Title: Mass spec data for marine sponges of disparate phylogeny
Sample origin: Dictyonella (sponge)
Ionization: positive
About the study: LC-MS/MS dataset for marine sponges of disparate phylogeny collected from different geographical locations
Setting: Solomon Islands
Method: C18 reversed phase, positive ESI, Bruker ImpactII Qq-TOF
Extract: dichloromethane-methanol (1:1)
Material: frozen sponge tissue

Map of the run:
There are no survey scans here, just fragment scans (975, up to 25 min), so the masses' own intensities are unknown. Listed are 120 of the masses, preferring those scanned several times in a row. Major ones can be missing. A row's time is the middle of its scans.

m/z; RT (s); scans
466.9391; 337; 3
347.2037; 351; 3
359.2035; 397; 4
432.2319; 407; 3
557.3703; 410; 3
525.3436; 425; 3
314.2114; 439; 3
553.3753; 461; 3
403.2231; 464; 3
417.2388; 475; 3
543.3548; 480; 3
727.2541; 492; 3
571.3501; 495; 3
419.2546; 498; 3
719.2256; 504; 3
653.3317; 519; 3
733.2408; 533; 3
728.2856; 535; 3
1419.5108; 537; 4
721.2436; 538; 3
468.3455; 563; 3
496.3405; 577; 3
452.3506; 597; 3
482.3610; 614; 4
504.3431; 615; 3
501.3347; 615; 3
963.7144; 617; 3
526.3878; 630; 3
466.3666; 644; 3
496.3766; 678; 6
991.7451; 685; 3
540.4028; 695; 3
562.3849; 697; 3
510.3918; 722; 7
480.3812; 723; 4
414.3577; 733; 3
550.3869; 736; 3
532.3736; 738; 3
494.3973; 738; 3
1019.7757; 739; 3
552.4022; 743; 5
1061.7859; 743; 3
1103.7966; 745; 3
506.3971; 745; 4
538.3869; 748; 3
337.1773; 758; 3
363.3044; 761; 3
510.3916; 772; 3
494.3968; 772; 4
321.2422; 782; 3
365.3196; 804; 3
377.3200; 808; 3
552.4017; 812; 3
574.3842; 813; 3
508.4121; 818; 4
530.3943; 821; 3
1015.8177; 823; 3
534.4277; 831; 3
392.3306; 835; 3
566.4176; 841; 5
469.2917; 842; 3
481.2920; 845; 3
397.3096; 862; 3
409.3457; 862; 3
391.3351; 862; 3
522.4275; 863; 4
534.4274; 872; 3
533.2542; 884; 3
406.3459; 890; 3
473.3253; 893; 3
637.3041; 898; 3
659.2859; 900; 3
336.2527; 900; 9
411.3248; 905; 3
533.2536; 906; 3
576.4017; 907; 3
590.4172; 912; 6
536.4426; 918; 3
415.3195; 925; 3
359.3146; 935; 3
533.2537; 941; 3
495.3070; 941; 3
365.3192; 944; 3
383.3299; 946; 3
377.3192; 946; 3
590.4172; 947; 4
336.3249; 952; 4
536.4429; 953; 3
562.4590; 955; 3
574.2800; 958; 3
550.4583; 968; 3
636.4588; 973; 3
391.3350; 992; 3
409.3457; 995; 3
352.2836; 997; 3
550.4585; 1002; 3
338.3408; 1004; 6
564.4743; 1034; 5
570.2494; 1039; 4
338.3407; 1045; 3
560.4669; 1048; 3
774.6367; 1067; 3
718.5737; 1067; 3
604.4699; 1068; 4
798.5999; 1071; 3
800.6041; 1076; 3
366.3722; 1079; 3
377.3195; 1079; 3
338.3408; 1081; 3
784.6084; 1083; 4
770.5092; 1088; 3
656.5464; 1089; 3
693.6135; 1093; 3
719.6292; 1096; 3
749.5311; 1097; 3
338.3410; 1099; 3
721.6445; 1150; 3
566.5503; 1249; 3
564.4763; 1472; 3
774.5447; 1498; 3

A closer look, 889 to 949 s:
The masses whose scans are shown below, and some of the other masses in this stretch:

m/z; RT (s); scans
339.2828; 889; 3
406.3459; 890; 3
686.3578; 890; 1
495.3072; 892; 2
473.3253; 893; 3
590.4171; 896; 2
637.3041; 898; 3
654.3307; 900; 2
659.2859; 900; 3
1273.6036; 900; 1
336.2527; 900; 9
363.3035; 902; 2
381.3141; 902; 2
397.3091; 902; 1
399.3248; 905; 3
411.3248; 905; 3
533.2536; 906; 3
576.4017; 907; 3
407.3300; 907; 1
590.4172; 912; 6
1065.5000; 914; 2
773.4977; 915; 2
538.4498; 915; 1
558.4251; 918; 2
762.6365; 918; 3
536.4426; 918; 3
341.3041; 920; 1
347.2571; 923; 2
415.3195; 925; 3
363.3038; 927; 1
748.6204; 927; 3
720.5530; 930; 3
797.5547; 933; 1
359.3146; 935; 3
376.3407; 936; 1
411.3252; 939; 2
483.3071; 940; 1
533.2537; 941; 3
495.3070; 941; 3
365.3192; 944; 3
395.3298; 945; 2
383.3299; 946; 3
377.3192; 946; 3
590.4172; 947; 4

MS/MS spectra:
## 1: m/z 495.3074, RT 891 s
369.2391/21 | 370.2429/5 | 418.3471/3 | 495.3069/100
Ion formula probably C29H44NaO5+. Likely class: Steroids and steroid derivatives.

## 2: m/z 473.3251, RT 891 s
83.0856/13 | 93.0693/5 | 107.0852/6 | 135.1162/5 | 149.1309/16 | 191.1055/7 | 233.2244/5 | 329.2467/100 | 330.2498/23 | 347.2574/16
Fragment formulas: 347.2574 C22H35O3+, 329.2467 C22H33O2+, 233.2244 C17H29+, 191.1055 C12H15O2+, 107.0852 C8H11+, 83.0856 C6H11+. Ion formula probably C29H45O5+.

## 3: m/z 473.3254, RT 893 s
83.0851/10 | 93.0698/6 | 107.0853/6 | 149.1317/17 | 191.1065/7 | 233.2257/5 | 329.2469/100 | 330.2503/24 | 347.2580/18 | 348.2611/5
Peaks explained: 347.2580 C22H35O3+, 329.2469 C22H33O2+, 191.1065 C12H15O2+, 149.1317 C11H17+, 93.0698 C7H9+, 83.0851 C6H11+. Ion formula probably C29H45O5+.

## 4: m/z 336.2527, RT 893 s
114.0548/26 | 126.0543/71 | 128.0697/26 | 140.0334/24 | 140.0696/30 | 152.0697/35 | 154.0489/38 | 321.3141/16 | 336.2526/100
Assigned product ions: 154.0489 C7H8NO3+, 152.0697 C8H10NO2+, 140.0696 C7H10NO2+, 128.0697 C6H10NO2+, 126.0543 C6H8NO2+, 114.0548 C5H8NO2+. Likely formula C20H33NO3 ([M+H]+, ion C20H34NO3+).

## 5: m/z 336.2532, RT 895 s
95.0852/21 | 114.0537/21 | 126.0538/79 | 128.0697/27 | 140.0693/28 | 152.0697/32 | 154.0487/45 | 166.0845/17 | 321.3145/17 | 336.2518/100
Assigned product ions: 154.0487 C7H8NO3+, 152.0697 C8H10NO2+, 140.0693 C7H10NO2+, 126.0538 C6H8NO2+. Likely formula C20H33NO3 ([M+H]+, ion C20H34NO3+).

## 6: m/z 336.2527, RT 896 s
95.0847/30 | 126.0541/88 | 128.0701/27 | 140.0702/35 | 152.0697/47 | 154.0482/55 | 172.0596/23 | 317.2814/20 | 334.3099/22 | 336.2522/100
Assigned ions: 152.0697 C8H10NO2+, 126.0541 C6H8NO2+. Ion formula C20H34NO3+; adduct and structure open.

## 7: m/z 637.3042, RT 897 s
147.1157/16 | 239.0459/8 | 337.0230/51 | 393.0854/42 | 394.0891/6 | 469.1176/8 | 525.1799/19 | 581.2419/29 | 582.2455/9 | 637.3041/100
Mass differences fit C4H8 to 581.2419. Ion formula probably C33H51O8P2+.
Chance of each structure for C33H50O8P2 [M+H]+:
CC(C)(C)c1ccc(OP2(=O)OCC3(CO2)COP(=O)(Oc2ccc(C(C)(C)C)cc2C(C)(C)C)OC3)c(C(C)(C)C)c1, p=0.47
none of these, p=0.53

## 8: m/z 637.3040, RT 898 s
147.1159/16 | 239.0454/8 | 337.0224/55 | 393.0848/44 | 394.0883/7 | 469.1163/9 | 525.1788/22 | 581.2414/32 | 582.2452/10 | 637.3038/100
Mass differences fit C4H8 to 581.2414. Assigned ions: 581.2414 C29H43O8P2+, 393.0848 C15H23O8P2+, 337.0224 C11H15O8P2+. Ion formula probably C33H51O8P2+.
Chance of each structure for C33H50O8P2 [M+H]+:
CC(C)(C)c1ccc(OP2(=O)OCC3(CO2)COP(=O)(Oc2ccc(C(C)(C)C)cc2C(C)(C)C)OC3)c(C(C)(C)C)c1, p=0.47
none of these, p=0.53

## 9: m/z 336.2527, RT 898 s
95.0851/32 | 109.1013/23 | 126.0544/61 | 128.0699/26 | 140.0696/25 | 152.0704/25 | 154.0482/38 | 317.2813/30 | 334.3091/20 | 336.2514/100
Fragments: 152.0704 C8H10NO2+, 128.0699 C6H10NO2+, 126.0544 C6H8NO2+, 95.0851 C7H11+. Ion formula C20H34NO3+; adduct and structure open.

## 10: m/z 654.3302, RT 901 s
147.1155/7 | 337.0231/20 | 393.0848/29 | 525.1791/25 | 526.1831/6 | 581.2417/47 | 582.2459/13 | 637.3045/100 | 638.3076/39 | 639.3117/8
Mass differences fit NH3 to 637.3045. Fragments with one fitting formula: 147.1155 C11H15+. Candidate ion formulas, none certain: C27H53NNaO15+, score 0.16. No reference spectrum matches.

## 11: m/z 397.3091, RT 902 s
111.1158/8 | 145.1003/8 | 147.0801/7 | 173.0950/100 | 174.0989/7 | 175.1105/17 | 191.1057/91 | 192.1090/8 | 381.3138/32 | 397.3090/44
Assigned product ions: 191.1057 C12H15O2+, 175.1105 C12H15O+, 173.0950 C12H13O+, 111.1158 C8H15+. Likely formula C27H40O2 ([M+H]+, ion C27H41O2+). Likely class: Steroids and steroid derivatives.
Chance of each structure for C27H40O2 [M+H]+:
CC(C)=CCCC(C)C1CCC2C3=C(CCC21C)C1(C)CCC(O)CC1=CC3=O (in silico), p=0.13
none of these, p=0.87

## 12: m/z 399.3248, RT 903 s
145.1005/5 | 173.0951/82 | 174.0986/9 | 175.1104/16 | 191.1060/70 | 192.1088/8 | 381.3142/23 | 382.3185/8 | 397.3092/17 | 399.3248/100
Fragments: 381.3142 C27H41O+, 191.1060 C12H15O2+, 175.1104 C12H15O+, 173.0951 C12H13O+. Level 3: related to the [M+H-H2O]+ ion of Ergosterol peroxide, CC(C)C(C)C=CC(C)C1CCC2C1(C)CCC1C23C=CC2(CC(O)CCC12C)OO3, with -C (-12.0000 Da). (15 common, 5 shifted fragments) That gives C27H43O2+. The formula is firmer than the structure.

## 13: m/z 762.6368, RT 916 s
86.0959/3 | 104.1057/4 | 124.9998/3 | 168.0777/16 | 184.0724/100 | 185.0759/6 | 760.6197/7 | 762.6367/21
[M+H]+ of PC O-35:0, C43H88NO7P (rule-based lipid annotation). Only the total of carbons and double bonds is known.

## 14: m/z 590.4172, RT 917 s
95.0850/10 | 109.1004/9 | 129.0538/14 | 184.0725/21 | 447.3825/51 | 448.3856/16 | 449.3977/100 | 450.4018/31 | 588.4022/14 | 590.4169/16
Ion formula C31H61NO7P+; adduct and structure open. Likely class: Glycerophospholipids.

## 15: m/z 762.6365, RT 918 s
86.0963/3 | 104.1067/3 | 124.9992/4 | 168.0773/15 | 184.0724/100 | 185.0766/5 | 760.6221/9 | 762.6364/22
ether phosphatidylcholine; PC O-35:0; C43H88NO7P; [M+H]+.

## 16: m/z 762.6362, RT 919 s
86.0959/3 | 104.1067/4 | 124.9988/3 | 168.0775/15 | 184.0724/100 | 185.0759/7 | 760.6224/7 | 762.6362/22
Assigned ions: 168.0775 C5H15NO3P+, 104.1067 C5H14NO+. ether phosphatidylcholine; PC O-35:0; C43H88NO7P; [M+H]+.

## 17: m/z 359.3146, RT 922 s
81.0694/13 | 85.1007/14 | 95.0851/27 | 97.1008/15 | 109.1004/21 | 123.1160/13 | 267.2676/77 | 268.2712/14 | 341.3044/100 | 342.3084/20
Peaks explained: 341.3044 C21H41O3+, 267.2676 C18H35O+. Tentative: MG 18:0 (C21H42O4, [M+H]+).

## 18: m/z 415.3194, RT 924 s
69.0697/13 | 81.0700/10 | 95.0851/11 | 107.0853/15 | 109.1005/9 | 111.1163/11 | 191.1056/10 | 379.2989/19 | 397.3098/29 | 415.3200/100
Ion formula C27H43O3+; adduct and structure open.

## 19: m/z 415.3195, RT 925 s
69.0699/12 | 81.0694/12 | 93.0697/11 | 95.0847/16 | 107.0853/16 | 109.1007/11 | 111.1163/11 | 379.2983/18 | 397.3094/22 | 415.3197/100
Assigned ions: 397.3094 C27H41O2+, 379.2983 C27H39O+, 107.0853 C8H11+, 95.0847 C7H11+. Likely formula C27H42O3 ([M+H]+, ion C27H43O3+). Likely class: Steroids and steroid derivatives.
Chance of each structure for C27H42O3 [M+H]+:
CC(C)=CCCC(C)C1CCC2C1(C)CCC1C23C=CC2(CC(O)CCC12C)OO3, p=0.35
CC(C=CCC(C)(C)O)C1CCC2C3C(=O)C=C4CC(O)CCC4(C)C3CCC12C, p=0.08
CC(C)C(C)C=CC(C)C1CCC2C1CCC1C23C=CC2(CC(O)CCC12C)OO3, p=0.07
CC1=C(C#CC2=CCCC3(C)C2CCC3C(C)CCCC(C)(C)O)CC(O)CC1O, p=0.04
CCC(C)C=CC(C)C1CCC2C1(C)CCC1C23C=CC2(CC(O)CCC12C)OO3, p=0.03
none of these, p=0.43

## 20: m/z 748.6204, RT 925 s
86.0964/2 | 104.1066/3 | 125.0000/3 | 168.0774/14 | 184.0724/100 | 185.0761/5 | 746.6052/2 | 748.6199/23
Level 3: PC O-34:0 | C42H86NO7P | [M+H]+.

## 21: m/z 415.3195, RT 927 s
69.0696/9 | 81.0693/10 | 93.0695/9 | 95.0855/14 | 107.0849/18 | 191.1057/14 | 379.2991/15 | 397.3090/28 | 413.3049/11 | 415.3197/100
Assigned ions: 397.3090 C27H41O2+, 379.2991 C27H39O+, 107.0849 C8H11+, 95.0855 C7H11+. Ion formula C27H43O3+; adduct and structure open. Likely class: Steroids and steroid derivatives.

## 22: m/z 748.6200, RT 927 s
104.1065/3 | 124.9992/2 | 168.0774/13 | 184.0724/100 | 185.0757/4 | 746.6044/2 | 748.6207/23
Lipid: PC O-34:0 (C42H86NO7P, [M+H]+).

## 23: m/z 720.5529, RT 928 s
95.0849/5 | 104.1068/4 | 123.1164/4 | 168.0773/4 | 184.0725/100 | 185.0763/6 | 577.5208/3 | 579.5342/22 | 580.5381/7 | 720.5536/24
Assigned ions: 579.5342 C37H71O4+, 168.0773 C5H15NO3P+, 95.0849 C7H11+. Ion formula C39H79NO8P+; adduct and structure open. Likely class: Glycerophospholipids.

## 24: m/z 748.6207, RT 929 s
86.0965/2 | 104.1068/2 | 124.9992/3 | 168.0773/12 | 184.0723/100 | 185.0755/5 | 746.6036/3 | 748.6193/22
Lipid: PC O-34:0 (C42H86NO7P, [M+H]+).

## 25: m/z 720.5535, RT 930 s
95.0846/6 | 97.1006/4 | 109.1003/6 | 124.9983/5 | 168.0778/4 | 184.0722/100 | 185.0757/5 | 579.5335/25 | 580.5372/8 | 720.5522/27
Peaks explained: 579.5335 C37H71O4+, 109.1003 C8H13+, 97.1006 C7H13+, 95.0846 C7H11+. Ion formula C39H79NO8P+; adduct and structure open. Likely class: Glycerophospholipids.

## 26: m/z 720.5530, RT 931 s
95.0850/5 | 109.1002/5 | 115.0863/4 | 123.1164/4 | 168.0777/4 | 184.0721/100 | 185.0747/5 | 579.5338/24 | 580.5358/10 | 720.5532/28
Assigned product ions: 579.5338 C37H71O4+, 109.1002 C8H13+. Ion formula C39H79NO8P+; adduct and structure open. Likely class: Glycerophospholipids.

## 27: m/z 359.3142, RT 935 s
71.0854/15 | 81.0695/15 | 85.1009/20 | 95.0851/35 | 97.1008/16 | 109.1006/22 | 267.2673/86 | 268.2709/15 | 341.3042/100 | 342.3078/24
C21H42O4, [M+H]+: MG 18:0 or an isomer (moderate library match).

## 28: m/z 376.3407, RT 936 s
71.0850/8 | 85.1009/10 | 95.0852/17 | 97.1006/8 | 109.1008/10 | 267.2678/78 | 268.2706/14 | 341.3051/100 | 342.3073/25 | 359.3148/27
This mass peaks at the same time as that of scan 17, and the two masses fit one molecule, C21H42O4, as [M+H]+ there and [M+NH4]+ here. Fragment formulas: 341.3051 C21H41O3+, 95.0852 C7H11+, 85.1009 C6H13+. Tentative: MG 18:0 (C21H42O4, [M+NH4]+). (monoacylglycerol)

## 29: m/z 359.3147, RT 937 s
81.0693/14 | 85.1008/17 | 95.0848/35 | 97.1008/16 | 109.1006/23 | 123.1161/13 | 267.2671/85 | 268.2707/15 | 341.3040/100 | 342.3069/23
Assigned ions: 341.3040 C21H41O3+, 267.2671 C18H35O+, 109.1006 C8H13+, 95.0848 C7H11+. Tentative: MG 18:0 (C21H42O4, [M+H]+). Belongs to monoacylglycerol.

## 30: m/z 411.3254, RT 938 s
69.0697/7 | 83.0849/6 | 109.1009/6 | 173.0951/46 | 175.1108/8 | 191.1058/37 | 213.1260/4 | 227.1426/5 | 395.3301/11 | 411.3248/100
Fragment formulas: 191.1058 C12H15O2+, 175.1108 C12H15O+, 173.0951 C12H13O+, 69.0697 C5H9+. Likely formula C28H42O2 ([M+H]+, ion C28H43O2+). Likely class: Steroids and steroid derivatives.
Chance of each structure:
C=C(CCC(C)C1CCC2C3=C(CCC21C)C1(C)CCC(O)CC1=CC3=O)C(C)C as [M+H]+ (in silico), p=0.18
Ergosterol peroxide, CC(C)C(C)C=CC(C)C1CCC2C1(C)CCC1C23C=CC2(CC(O)CCC12C)OO3 as [M+H-H2O]+, p=0.13
none of these, p=0.69

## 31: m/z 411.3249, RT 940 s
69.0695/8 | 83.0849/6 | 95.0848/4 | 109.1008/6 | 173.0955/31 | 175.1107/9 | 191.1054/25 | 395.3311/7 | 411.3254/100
Assigned ions: 191.1054 C12H15O2+, 175.1107 C12H15O+, 173.0955 C12H13O+, 109.1008 C8H13+, 83.0849 C6H11+, 69.0695 C5H9+. Ion formula C28H43O2+; adduct and structure open. Likely class: Steroids and steroid derivatives.

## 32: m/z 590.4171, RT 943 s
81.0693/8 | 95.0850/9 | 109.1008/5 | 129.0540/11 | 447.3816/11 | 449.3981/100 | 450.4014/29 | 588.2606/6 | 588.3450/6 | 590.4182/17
Fragment formulas: 449.3981 C29H53O3+, 447.3816 C29H51O3+, 129.0540 C6H9O3+. Ion formula C31H61NO7P+; adduct and structure open. Likely class: Glycerophospholipids.

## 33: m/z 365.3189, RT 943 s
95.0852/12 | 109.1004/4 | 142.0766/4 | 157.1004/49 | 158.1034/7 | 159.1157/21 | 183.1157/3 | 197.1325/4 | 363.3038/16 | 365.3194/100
Assigned ions: 159.1157 C12H15+, 157.1004 C12H13+, 109.1004 C8H13+, 95.0852 C7H11+. Ion formula probably C27H41+.

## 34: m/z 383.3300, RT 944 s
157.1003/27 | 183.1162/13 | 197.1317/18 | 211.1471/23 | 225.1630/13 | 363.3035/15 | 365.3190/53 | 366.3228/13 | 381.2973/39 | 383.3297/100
Fragment formulas: 365.3190 C27H41+, 211.1471 C16H19+, 157.1003 C12H13+. Ion formula C27H43O+; adduct and structure open.
Chance of each structure:
CC(C)CCCC(C)C1CC=C2C3=C(CCC21C)C1(C)CCC(O)CC1=CC3 as [M+H]+, p=0.08
CC(C)CCCC(C)C1CCC2C3C(O)C=C4CC(O)CCC4(C)C3CC(O)C12C as [M+H-2H2O]+, p=0.06
none of these, p=0.86

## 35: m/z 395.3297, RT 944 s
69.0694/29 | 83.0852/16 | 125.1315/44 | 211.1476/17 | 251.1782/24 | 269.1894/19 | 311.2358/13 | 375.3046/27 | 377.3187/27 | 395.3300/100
Fragments: 377.3187 C28H41+, 251.1782 C19H23+, 125.1315 C9H17+, 69.0694 C5H9+. Likely formula C28H42O ([M+H]+, ion C28H43O+). Likely class: Steroids and steroid derivatives.
Chance of each structure:
CC(C)C(C)C=CC(C)C1CC=C2C3=C(CCC21C)C1(C)CCC(O)CC1=CC3 as [M+H]+, p=0.34
Cerevisterol, CC(C)C(C)C=CC(C)C1CCC2C3=CC(O)C4(O)CC(O)CCC4(C)C3CCC21C as [M+H-2H2O]+, p=0.14
none of these, p=0.52

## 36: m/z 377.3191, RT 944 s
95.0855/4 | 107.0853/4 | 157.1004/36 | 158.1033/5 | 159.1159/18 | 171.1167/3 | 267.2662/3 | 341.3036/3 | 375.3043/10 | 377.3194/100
Appears at about the same time as scan 35, and the two masses fit one molecule, C28H42O, as [M+H]+ there and [M+H-H2O]+ here. That would make the ion C28H41+.

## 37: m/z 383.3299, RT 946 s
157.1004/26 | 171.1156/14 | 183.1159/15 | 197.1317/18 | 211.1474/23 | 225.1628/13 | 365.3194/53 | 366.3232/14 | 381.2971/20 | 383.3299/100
Assigned ions: 365.3194 C27H41+, 157.1004 C12H13+. Ion formula C27H43O+; adduct and structure open.
Chance of each structure:
CC(C)CCCC(C)C1CC=C2C3=C(CCC21C)C1(C)CCC(O)CC1=CC3 as [M+H]+, p=0.08
CC(C)CCCC(C)C1CCC2C3C(O)C=C4CC(O)CCC4(C)C3CC(O)C12C as [M+H-2H2O]+, p=0.06
none of these, p=0.86

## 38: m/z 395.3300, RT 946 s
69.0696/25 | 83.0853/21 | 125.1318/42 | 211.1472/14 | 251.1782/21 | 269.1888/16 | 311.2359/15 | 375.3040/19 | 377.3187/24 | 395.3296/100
Assigned ions: 377.3187 C28H41+, 269.1888 C19H25O+, 251.1782 C19H23+, 125.1318 C9H17+, 83.0853 C6H11+, 69.0696 C5H9+. Ion formula C28H43O+; adduct and structure open. Likely class: Steroids and steroid derivatives.

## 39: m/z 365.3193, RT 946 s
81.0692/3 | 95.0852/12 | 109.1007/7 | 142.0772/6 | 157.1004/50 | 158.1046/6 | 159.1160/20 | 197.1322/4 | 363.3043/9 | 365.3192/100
Fragments: 159.1160 C12H15+, 157.1004 C12H13+. Ion formula probably C27H41+.

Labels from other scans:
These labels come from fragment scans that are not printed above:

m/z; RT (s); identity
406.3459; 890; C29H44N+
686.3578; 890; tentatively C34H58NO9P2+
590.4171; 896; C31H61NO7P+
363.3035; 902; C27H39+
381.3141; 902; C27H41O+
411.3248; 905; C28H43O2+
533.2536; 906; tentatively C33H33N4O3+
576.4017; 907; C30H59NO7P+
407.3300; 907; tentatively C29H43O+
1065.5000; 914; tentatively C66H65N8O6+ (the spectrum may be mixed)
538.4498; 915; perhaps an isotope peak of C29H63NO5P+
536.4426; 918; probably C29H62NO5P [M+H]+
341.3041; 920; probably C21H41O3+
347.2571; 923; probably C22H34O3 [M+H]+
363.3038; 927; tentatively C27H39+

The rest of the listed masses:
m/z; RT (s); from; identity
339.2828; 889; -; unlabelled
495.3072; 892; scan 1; tentatively C29H44NaO5+
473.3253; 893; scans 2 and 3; tentatively C29H45O5+
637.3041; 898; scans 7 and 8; tentatively C33H51O8P2+
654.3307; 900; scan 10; unlabelled
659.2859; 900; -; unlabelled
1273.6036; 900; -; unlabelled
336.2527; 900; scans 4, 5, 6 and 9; probably C20H33NO3 [M+H]+
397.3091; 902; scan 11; probably C27H40O2 [M+H]+
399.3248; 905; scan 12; C27H43O2+
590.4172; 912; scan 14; C31H61NO7P+
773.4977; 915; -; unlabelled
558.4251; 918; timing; probably [M+Na]+ of the molecule that gives 536.4426 (C29H62NO5P)
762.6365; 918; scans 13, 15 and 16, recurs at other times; PC O-35:0, C43H88NO7P [M+H]+ (perhaps background, or a peak's tail)
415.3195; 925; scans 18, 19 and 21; probably C27H42O3 [M+H]+
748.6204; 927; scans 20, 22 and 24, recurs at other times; PC O-34:0, C42H86NO7P [M+H]+ (perhaps background, or a peak's tail)
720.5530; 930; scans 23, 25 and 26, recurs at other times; C39H79NO8P+ (perhaps background, or a peak's tail)
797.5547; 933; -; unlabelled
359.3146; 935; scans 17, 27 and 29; tentatively MG 18:0 or an isomer, C21H42O4 [M+H]+
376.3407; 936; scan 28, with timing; probably [M+NH4]+ of the molecule that gives 359.3146 (tentatively MG 18:0 or an isomer)
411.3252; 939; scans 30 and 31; probably C28H42O2 [M+H]+
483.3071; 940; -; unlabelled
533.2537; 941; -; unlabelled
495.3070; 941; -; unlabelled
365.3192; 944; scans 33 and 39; tentatively C27H41+
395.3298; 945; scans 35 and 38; probably C28H42O [M+H]+
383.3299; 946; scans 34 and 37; C27H43O+
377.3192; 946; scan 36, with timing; probably [M+H-H2O]+ of the molecule that gives 395.3298 (C28H42O)
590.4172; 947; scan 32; C31H61NO7P+

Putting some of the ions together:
- At 918 s, 2 masses probably come from one molecule, C29H62NO5P: 536.4426 [M+H]+ and 558.4251 [M+Na]+.
- At 935 s, 2 masses probably come from one molecule, tentatively MG 18:0 or an isomer (C21H42O4): 359.3146 [M+H]+ and 376.3407 [M+NH4]+.
- At 945 s, 2 masses probably come from one molecule, C28H42O: 395.3298 [M+H]+ and 377.3192 [M+H-H2O]+.